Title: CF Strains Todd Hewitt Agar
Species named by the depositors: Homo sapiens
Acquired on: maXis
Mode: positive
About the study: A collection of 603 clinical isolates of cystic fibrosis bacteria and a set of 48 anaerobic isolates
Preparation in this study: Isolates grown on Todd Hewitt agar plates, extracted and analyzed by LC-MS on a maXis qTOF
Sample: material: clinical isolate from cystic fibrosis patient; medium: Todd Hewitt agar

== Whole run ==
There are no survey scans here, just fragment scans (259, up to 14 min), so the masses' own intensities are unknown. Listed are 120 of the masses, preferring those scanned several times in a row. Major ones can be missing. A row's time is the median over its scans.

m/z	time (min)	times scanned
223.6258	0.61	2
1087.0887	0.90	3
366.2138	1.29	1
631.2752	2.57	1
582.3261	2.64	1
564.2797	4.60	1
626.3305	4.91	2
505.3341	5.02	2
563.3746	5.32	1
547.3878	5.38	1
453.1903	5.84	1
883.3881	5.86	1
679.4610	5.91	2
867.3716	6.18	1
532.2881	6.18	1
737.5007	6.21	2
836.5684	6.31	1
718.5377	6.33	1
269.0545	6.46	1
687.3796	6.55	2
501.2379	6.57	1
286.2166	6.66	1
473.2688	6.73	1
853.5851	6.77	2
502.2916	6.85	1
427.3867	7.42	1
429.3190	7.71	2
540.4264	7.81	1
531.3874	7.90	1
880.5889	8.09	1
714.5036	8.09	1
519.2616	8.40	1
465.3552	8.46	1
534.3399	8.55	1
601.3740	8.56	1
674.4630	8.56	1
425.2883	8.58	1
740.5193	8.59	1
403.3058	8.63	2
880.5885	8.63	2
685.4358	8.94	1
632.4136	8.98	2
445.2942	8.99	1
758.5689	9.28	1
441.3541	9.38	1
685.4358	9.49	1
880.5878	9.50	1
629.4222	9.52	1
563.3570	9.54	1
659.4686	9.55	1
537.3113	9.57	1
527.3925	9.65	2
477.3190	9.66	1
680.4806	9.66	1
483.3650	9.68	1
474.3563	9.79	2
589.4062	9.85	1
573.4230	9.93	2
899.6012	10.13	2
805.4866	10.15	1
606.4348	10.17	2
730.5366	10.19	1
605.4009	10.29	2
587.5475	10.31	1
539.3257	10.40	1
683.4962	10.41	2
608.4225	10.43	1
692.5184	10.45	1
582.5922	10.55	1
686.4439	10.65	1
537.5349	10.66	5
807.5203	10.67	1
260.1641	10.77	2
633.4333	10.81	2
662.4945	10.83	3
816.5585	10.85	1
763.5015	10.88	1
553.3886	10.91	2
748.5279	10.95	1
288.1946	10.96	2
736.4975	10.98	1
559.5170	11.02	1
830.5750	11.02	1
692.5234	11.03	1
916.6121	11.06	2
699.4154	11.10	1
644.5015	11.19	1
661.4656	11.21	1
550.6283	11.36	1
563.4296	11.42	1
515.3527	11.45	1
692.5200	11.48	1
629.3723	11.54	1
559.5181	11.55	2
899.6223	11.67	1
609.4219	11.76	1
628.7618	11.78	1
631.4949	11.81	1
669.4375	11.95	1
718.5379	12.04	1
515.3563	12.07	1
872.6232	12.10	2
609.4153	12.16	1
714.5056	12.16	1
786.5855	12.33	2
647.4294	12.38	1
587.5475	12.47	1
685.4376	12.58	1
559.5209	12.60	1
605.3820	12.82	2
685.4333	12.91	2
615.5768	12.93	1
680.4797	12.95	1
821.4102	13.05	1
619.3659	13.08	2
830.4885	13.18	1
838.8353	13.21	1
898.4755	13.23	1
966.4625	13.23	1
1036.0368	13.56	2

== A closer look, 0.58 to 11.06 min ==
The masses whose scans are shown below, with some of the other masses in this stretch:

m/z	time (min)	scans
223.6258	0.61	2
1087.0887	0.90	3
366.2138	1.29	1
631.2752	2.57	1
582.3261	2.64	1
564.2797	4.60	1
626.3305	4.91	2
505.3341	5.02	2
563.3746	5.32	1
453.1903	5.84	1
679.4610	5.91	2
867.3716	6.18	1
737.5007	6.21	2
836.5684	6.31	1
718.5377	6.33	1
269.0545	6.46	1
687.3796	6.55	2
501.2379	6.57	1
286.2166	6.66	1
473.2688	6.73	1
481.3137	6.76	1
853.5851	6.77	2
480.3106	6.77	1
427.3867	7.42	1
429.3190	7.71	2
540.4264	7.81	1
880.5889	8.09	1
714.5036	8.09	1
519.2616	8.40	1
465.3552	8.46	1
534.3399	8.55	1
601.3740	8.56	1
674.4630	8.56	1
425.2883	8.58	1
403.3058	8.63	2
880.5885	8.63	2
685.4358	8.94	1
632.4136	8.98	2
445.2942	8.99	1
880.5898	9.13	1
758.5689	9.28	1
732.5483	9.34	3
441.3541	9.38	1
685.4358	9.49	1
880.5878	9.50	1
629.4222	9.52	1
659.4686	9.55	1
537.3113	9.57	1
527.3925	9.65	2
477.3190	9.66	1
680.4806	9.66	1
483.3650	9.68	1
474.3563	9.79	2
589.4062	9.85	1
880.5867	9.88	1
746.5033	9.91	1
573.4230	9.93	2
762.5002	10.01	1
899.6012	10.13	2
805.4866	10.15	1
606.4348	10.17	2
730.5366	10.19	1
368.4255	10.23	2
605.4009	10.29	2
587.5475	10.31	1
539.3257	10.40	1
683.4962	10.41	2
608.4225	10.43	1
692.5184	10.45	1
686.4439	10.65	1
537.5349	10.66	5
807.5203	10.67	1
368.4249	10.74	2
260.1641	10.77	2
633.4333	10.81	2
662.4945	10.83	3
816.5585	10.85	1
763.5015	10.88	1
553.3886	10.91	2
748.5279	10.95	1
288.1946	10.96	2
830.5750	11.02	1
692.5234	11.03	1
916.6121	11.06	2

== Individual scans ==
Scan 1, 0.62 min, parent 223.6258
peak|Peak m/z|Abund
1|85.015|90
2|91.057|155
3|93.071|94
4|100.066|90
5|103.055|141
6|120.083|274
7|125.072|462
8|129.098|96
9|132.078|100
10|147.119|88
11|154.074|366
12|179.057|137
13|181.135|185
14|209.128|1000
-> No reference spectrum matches. No confident formula.

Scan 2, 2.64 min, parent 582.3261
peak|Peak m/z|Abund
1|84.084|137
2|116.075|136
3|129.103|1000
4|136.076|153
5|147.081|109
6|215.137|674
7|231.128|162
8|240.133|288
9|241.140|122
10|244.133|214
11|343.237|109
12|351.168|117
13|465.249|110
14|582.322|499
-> Ion formula probably C26H44N7O8+. This scan alone may not settle the call.
Annotated peaks:
- 129.103: C6H13N2O+
- 136.076: C8H10NO+
- 147.081: C10H11O+
- 215.137: C10H19N2O3+
- 240.133: C11H18N3O3+
- 244.133: C15H18NO2+
- 343.237: C21H31N2O2+
- 582.322: C26H44N7O8+ (precursor)

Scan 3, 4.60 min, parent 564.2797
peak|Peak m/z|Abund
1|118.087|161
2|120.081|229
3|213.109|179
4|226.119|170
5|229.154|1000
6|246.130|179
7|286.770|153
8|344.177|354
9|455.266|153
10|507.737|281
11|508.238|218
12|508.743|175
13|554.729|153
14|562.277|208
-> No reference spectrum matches. No confident formula. Small ions: 120.081 C8H10N+, 118.087 C5H12NO2+.

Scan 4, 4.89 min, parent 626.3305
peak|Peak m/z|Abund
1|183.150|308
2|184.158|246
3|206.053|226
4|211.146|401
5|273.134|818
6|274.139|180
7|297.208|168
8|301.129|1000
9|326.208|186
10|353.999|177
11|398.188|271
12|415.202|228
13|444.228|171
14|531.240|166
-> Likely formula C31H43N7O7 ([M+H]+, ion C31H44N7O7+). This scan alone may not settle the call.
Annotated peaks:
- 183.150: C10H19N2O+
- 398.188: C18H28N3O7+
- 415.202: C26H27N2O3+
- 444.228: C27H30N3O3+

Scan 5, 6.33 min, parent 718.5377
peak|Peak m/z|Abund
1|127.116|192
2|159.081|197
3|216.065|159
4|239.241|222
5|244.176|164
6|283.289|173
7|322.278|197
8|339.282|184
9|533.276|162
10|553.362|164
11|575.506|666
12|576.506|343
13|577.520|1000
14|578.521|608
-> Lipid: PE 34:1 (C39H76NO8P, [M+H]+).
Annotated peaks:
- 159.081: C11H11O+
- 216.065: C12H10NO3+
- 575.506: C37H67O4+
- 576.506: C33H71NO4P+
- 577.520: C37H69O4+
- 578.521: C33H73NO4P+

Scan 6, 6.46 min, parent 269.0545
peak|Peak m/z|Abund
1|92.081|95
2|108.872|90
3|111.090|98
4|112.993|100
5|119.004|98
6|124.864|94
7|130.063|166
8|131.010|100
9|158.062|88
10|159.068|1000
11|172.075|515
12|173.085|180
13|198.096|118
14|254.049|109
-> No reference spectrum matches. Ranked ion formulas (unconfirmed): C9H12F3N2O2S+, score 0.09.

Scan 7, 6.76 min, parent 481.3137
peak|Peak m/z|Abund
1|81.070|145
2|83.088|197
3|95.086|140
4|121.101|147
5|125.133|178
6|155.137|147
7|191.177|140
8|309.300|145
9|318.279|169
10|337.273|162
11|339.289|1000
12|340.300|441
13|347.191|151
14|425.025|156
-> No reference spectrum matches. No confident formula. Small ions: 125.133 C9H17+, 121.101 C9H13+, 95.086 C7H11+, 81.070 C6H9+.

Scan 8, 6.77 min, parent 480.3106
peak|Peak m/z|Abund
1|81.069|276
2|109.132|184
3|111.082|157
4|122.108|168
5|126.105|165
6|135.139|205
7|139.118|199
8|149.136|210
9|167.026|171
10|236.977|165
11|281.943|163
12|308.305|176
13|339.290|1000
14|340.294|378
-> Fragments are those of a lysophosphatidylethanolamine. Mass fits LPE 18:1, C23H46NO7P, as [M+H]+.
Annotated peaks:
- 81.069: C6H9+
- 339.290: C21H39O3+

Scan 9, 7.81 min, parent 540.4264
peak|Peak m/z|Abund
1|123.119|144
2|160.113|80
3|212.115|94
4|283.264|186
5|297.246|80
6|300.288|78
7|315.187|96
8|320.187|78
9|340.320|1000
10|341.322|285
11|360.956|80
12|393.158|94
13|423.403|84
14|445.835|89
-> Composition C31H58NO6+; not identified further.
Annotated peaks:
- 283.264: C18H35O2+
- 300.288: C18H38NO2+
- 340.320: C21H42NO2+

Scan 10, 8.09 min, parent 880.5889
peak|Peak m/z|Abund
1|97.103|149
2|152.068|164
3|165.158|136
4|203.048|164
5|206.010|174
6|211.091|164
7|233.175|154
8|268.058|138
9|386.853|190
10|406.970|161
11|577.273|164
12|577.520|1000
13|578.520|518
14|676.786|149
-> Ion formula probably C45H87NO13P+. Class: Glycerophospholipids.
Annotated peaks:
- 233.175: C12H25O4+
- 577.520: C37H69O4+
- 578.520: C33H73NO4P+

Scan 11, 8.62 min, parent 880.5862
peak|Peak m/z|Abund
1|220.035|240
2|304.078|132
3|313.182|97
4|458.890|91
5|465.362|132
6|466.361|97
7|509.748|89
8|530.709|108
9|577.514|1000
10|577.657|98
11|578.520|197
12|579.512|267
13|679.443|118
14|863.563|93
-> Ion formula probably C45H87NO13P+. This scan alone may not settle the call.
Annotated peaks:
- 220.035: C7H11NO5P+
- 577.514: C37H69O4+
- 679.443: C31H68O13P+
- 863.563: C45H84O13P+ loss of NH3

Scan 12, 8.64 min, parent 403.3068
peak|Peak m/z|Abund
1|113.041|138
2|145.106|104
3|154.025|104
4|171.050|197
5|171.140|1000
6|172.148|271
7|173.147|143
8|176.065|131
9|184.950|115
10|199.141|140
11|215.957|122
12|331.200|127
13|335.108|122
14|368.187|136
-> Ion formula probably C22H43O6+. This scan alone may not settle the call. Some main peaks are unassigned, so the spectrum may be mixed.

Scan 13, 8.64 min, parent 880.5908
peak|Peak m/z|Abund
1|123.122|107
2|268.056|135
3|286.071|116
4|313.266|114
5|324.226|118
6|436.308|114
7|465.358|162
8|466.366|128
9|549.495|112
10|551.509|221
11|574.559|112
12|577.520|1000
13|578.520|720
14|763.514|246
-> Tentatively the lipid PI 36:2 (C45H83O13P, [M+NH4]+).
Annotated peaks:
- 268.056: C8H15NO7P+
- 286.071: C15H12NO5+
- 324.226: C15H35NO4P+
- 549.495: C32H70O4P+
- 577.520: C37H69O4+

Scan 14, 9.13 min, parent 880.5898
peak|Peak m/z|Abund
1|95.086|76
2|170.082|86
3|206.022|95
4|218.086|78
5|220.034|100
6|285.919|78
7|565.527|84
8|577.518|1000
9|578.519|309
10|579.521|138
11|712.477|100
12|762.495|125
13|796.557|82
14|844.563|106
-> Ion formula probably C45H87NO13P+. Class: Glycerophospholipids.
Annotated peaks:
- 95.086: C7H11+
- 170.082: C8H12NO3+
- 577.518: C37H69O4+
- 844.563: C45H83NO11P+ loss of 2 H2O
Chance of each structure for C45H86NO13P [M+H]+:
- 0.14 CCCCCCCCC=CCCCCCCCC(=O)OC(COC(=O)CCCCCCCCCCCCCCC)COP(=O)(O)OCCNC1OC(CO)C(O)C(O)C1O
- 0.08 CCCCCCCCC=CCCCCCCCC(=O)OC(COC(=O)CCCCCCCCCCCCCCC)COP(=O)(O)OCCNCC1(O)OCC(O)C(O)C1O
- 0.78 not listed

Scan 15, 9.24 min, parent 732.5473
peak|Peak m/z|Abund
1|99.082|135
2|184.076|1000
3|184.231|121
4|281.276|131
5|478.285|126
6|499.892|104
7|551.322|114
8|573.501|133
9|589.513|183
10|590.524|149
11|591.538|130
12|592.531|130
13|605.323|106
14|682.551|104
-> Tentatively the lipid PE 35:1 (C40H78NO8P, [M+H]+). This scan alone may not settle the call.
Annotated peaks:
- 184.076: C12H10NO+
- 573.501: C34H70O4P+
- 590.524: C34H73NO4P+
- 591.538: C38H71O4+
- 592.531: C37H70NO4+

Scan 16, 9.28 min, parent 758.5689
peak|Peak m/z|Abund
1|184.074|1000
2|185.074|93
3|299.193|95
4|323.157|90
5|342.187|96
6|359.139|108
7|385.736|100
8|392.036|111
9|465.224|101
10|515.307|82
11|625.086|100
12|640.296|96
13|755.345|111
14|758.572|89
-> Level 3: PC 34:2 | C42H80NO8P | [M+H]+. Sum composition; the individual chains are not resolved.
Annotated peaks:
- 359.139: C20H24O4P+
- 515.307: C27H48O7P+
- 758.572: C42H81NO8P+ (precursor)

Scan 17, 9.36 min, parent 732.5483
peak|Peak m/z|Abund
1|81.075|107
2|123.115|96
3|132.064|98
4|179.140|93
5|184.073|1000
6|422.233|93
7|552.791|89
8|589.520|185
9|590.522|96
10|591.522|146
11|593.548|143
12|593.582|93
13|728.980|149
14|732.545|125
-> Ion formula probably C40H79NO8P+. This scan alone may not settle the call.
Annotated peaks:
- 123.115: C9H15+
- 132.064: C5H10NO3+
- 184.073: C5H15NO4P+
- 589.520: C38H69O4+
- 590.522: C34H73NO4P+
- 593.548: C38H73O4+
- 593.582: C39H77O3+
- 732.545: C40H79NO8P+ (precursor)

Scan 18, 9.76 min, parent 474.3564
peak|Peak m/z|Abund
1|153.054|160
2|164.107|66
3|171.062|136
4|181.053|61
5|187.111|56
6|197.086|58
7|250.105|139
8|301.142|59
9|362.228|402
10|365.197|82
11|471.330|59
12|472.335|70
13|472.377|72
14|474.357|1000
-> Ion formula probably C29H48NO4+.
Annotated peaks:
- 153.054: C8H9O3+
- 164.107: C10H14NO+
- 187.111: C13H15O+
- 250.105: C13H16NO4+
- 362.228: C21H32NO4+
- 474.357: C29H48NO4+ (precursor)

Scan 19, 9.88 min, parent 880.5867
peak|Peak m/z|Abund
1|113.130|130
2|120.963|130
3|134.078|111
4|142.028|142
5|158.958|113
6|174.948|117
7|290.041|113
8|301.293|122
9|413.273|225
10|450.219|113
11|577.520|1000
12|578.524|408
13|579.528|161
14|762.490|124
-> Ion formula probably C45H87NO13P+.
Annotated peaks:
- 290.041: C10H13NO7P+
- 413.273: C19H41O9+
- 577.520: C37H69O4+
- 762.490: C39H73NO11P+

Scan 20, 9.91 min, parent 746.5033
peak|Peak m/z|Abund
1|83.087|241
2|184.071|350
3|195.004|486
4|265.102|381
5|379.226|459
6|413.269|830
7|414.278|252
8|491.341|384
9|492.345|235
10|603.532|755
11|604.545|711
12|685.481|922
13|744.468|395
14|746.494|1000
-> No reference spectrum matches. No confident formula.

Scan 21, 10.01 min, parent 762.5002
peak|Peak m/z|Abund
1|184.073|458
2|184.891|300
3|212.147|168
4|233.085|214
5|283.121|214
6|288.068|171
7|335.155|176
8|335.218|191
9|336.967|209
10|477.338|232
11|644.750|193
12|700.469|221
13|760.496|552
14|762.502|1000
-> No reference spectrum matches. No confident formula.

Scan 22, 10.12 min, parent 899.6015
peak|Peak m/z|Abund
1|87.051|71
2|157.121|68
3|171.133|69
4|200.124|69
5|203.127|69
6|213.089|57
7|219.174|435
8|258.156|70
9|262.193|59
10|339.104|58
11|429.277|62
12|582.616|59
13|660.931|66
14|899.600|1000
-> Ion formula probably C56H83O9+. Another ion of the same compound would help confirm this.
Annotated peaks:
- 157.121: C9H17O2+
- 203.127: C10H19O4+
- 213.089: C14H13O2+
- 219.174: C15H23O+
- 339.104: C16H19O8+
- 429.277: C30H37O2+
- 899.600: C56H83O9+ (precursor)

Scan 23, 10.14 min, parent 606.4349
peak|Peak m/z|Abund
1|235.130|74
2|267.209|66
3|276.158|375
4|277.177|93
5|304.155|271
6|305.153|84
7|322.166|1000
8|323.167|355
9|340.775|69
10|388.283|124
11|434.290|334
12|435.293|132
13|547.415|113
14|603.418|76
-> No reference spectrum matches. Ranked ion formulas (unconfirmed): C33H61NNaO7+, score 0.08.

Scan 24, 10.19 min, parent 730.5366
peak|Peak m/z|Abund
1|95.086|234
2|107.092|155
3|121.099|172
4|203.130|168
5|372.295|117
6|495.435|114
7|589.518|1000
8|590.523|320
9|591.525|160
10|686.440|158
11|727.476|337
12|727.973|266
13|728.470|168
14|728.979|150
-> Composition C40H77NO8P+; not identified further.

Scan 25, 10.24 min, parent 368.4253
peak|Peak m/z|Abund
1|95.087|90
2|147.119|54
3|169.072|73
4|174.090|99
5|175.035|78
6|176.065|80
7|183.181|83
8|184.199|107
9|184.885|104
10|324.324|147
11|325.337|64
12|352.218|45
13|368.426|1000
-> Ion formula probably C25H54N+. This scan alone may not settle the call.

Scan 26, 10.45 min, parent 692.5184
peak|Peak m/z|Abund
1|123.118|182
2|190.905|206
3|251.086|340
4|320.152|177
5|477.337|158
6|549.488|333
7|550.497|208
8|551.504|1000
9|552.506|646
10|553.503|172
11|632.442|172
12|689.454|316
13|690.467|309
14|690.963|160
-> PE 32:0, C37H74NO8P, [M+H]+; phosphatidylethanolamine by its class-specific fragments.
Annotated peaks:
- 123.118: C9H15+
- 549.488: C35H65O4+
- 550.497: C31H69NO4P+
- 551.504: C35H67O4+

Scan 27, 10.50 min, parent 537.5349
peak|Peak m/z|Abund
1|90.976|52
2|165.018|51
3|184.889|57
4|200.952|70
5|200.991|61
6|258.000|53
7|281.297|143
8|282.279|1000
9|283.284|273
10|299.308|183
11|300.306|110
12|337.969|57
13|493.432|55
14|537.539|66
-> Likely formula C34H68N2O2 ([M+H]+, ion C34H69N2O2+). Class: Fatty Acyls.
Annotated peaks:
- 282.279: C18H36NO+
- 537.539: C34H69N2O2+ (precursor)
Chance of each structure for C34H68N2O2 [M+H]+:
- 0.23 N-[2-(hexadecanoylamino)ethyl]hexadecanamide, CCCCCCCCCCCCCCCC(=O)NCCNC(=O)CCCCCCCCCCCCCCC
- 0.03 2-hexyl-N-[2-(2-hexyldecanoylamino)ethyl]decanamide, CCCCCCCCC(CCCCCC)C(=O)NCCNC(=O)C(CCCCCC)CCCCCCCC
- 0.74 not listed

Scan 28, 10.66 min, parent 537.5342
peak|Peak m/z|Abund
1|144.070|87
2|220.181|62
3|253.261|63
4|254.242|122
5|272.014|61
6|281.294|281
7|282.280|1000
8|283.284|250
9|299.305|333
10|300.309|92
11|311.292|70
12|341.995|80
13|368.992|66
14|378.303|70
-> Ion formula probably C34H69N2O2+.
Annotated peaks:
- 281.294: C18H37N2+
- 282.280: C18H36NO+
- 299.305: C18H39N2O+
- 311.292: C20H39O2+
Chance of each structure for C34H68N2O2 [M+H]+:
- 0.29 N-[2-(hexadecanoylamino)ethyl]hexadecanamide, CCCCCCCCCCCCCCCC(=O)NCCNC(=O)CCCCCCCCCCCCCCC
- 0.71 not listed

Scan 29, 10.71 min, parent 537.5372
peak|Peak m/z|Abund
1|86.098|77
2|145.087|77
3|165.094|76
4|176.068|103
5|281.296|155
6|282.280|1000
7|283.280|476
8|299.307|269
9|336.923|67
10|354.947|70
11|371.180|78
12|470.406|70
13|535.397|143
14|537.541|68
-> Ion formula probably C34H69N2O2+.
Annotated peaks:
- 281.296: C18H37N2+
- 282.280: C18H36NO+
- 299.307: C18H39N2O+
Chance of each structure for C34H68N2O2 [M+H]+:
- 0.26 N-[2-(hexadecanoylamino)ethyl]hexadecanamide, CCCCCCCCCCCCCCCC(=O)NCCNC(=O)CCCCCCCCCCCCCCC
- 0.74 not listed

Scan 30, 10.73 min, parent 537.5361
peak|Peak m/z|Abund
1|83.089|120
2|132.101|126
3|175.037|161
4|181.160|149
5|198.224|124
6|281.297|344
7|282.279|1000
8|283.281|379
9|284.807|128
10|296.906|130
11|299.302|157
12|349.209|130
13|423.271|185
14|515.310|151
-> Ion formula probably C34H69N2O2+. Some main peaks are unassigned, so the spectrum may be mixed.

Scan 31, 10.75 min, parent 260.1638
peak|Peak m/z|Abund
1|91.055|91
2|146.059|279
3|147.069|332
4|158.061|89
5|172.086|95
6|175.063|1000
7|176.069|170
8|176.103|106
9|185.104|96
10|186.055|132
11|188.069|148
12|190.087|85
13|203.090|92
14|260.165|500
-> [M+H]+ of C16H21NO2; a weak lead is 2-heptyl-3-hydroxy-4(1H)-Quinolone, CCCCCCCc1nc2ccccc2c(O)c1O or something close to it. This scan alone may not settle the call.
Annotated peaks:
- 146.059: C9H8NO+
- 158.061: C10H8NO+
- 188.069: C11H10NO2+ loss of C5H12
- 260.165: C16H22NO2+ (precursor)
Chance of each structure for C16H21NO2 [M+H]+:
- 0.38 2-heptyl-3-hydroxy-4(1H)-Quinolone, CCCCCCCc1nc2ccccc2c(O)c1O
- 0.62 not listed

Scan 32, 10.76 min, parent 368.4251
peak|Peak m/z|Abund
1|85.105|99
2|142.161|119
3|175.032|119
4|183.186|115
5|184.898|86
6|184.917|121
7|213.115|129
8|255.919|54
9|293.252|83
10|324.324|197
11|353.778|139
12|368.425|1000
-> Ion formula probably C25H54N+.

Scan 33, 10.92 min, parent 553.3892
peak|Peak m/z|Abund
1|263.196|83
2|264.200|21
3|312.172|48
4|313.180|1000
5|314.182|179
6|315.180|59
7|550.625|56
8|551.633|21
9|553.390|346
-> Likely formula C30H58O5S ([M+Na]+, ion C30H58NaO5S+).
Annotated peaks:
- 263.196: C15H28NaO2+
- 553.390: C30H58NaO5S+ (precursor)
Chance of each structure for C30H58O5S [M+Na]+:
- 0.37 Didodecyl 3,3'-sulphinylbispropionate, CCCCCCCCCCCCOC(=O)CC[S+]([O-])CCC(=O)OCCCCCCCCCCCC
- 0.63 not listed

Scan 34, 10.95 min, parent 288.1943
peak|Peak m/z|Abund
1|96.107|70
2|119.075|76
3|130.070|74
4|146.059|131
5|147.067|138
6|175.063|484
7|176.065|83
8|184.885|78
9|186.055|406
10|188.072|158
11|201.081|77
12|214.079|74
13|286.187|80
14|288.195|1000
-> Ion formula probably C18H26NO2+.

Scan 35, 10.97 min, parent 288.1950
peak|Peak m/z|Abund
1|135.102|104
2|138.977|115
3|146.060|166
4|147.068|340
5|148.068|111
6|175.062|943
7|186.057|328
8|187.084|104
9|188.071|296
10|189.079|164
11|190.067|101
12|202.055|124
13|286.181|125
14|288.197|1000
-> Composition C18H26NO2+; not identified further. Class: Quinolines and derivatives.
Annotated peaks:
- 146.060: C9H8NO+
- 188.071: C11H10NO2+
- 288.197: C18H26NO2+ (precursor)

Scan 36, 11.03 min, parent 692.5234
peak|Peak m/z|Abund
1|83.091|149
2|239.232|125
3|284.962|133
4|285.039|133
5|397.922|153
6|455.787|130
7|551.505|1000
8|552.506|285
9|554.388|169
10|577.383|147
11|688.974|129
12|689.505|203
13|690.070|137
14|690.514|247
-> [M+H]+ of PE 32:0, C37H74NO8P (rule-based lipid annotation).
Annotated peaks:
- 551.505: C35H67O4+
- 577.383: C30H58O8P+

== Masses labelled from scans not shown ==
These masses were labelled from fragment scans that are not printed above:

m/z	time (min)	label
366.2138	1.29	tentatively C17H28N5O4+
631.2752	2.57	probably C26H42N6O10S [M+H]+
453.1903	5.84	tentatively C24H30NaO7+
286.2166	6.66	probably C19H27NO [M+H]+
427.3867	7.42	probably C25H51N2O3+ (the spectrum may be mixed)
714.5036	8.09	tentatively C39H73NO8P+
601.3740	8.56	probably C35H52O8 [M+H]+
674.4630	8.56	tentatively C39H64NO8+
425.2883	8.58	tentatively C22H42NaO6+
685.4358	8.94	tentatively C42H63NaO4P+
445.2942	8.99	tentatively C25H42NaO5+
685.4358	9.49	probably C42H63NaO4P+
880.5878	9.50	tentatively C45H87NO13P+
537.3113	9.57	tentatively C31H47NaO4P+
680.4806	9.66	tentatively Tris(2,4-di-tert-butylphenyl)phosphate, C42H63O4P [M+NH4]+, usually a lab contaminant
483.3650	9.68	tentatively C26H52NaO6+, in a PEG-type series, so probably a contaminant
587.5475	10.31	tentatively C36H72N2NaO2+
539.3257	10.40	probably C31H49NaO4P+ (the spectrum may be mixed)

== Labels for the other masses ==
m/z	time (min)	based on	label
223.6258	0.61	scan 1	no label
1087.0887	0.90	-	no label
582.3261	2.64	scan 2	tentatively C26H44N7O8+
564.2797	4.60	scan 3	no label
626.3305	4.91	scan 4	probably C31H43N7O7 [M+H]+
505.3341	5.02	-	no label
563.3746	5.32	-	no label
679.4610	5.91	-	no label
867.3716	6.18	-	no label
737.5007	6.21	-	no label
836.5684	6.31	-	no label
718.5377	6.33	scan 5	PE 34:1, C39H76NO8P [M+H]+
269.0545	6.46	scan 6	no label
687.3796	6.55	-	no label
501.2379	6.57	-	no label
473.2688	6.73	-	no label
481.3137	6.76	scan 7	no label
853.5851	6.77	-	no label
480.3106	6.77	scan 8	LPE 18:1, C23H46NO7P [M+H]+
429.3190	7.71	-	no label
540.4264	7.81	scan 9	C31H58NO6+
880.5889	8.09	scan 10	tentatively C45H87NO13P+
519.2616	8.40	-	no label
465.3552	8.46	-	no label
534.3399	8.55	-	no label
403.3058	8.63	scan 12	tentatively C22H43O6+ (the spectrum may be mixed)
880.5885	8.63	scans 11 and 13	tentatively PI 36:2, C45H83O13P [M+NH4]+
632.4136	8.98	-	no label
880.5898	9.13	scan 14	tentatively C45H87NO13P+
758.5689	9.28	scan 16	PC 34:2, C42H80NO8P [M+H]+
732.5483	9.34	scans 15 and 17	tentatively PE 35:1, C40H78NO8P [M+H]+
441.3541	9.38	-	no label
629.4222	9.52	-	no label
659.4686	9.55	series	probably a PEG-type polymer or detergent, in a series with steps of C2H4O
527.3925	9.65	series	probably a PEG-type polymer or detergent, in a series with steps of C2H4O
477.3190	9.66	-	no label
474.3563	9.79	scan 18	tentatively C29H48NO4+
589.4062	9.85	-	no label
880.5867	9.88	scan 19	tentatively C45H87NO13P+
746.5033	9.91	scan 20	no label
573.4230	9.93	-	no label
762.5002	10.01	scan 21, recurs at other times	no label (perhaps background, or a peak's tail)
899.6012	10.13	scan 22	tentatively C56H83O9+
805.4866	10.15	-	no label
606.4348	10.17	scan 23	no label
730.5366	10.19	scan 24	probably C40H77NO8P+
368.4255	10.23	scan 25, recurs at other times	tentatively C25H54N+ (perhaps background, or a peak's tail)
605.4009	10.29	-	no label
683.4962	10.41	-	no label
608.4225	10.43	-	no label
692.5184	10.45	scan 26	PE 32:0, C37H74NO8P [M+H]+
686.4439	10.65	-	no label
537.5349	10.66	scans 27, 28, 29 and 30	probably C34H68N2O2 [M+H]+
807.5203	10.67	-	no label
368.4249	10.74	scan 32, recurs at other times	tentatively C25H54N+ (perhaps background, or a peak's tail)
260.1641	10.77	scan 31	tentatively 2-heptyl-3-hydroxy-4(1H)-Quinolone or an isomer, C16H21NO2 [M+H]+
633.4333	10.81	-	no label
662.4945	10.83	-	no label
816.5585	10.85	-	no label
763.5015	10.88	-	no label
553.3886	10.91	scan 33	probably C30H58O5S [M+Na]+
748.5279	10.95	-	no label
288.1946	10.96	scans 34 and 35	tentatively C18H26NO2+
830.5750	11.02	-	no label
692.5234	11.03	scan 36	PE 32:0, C37H74NO8P [M+H]+
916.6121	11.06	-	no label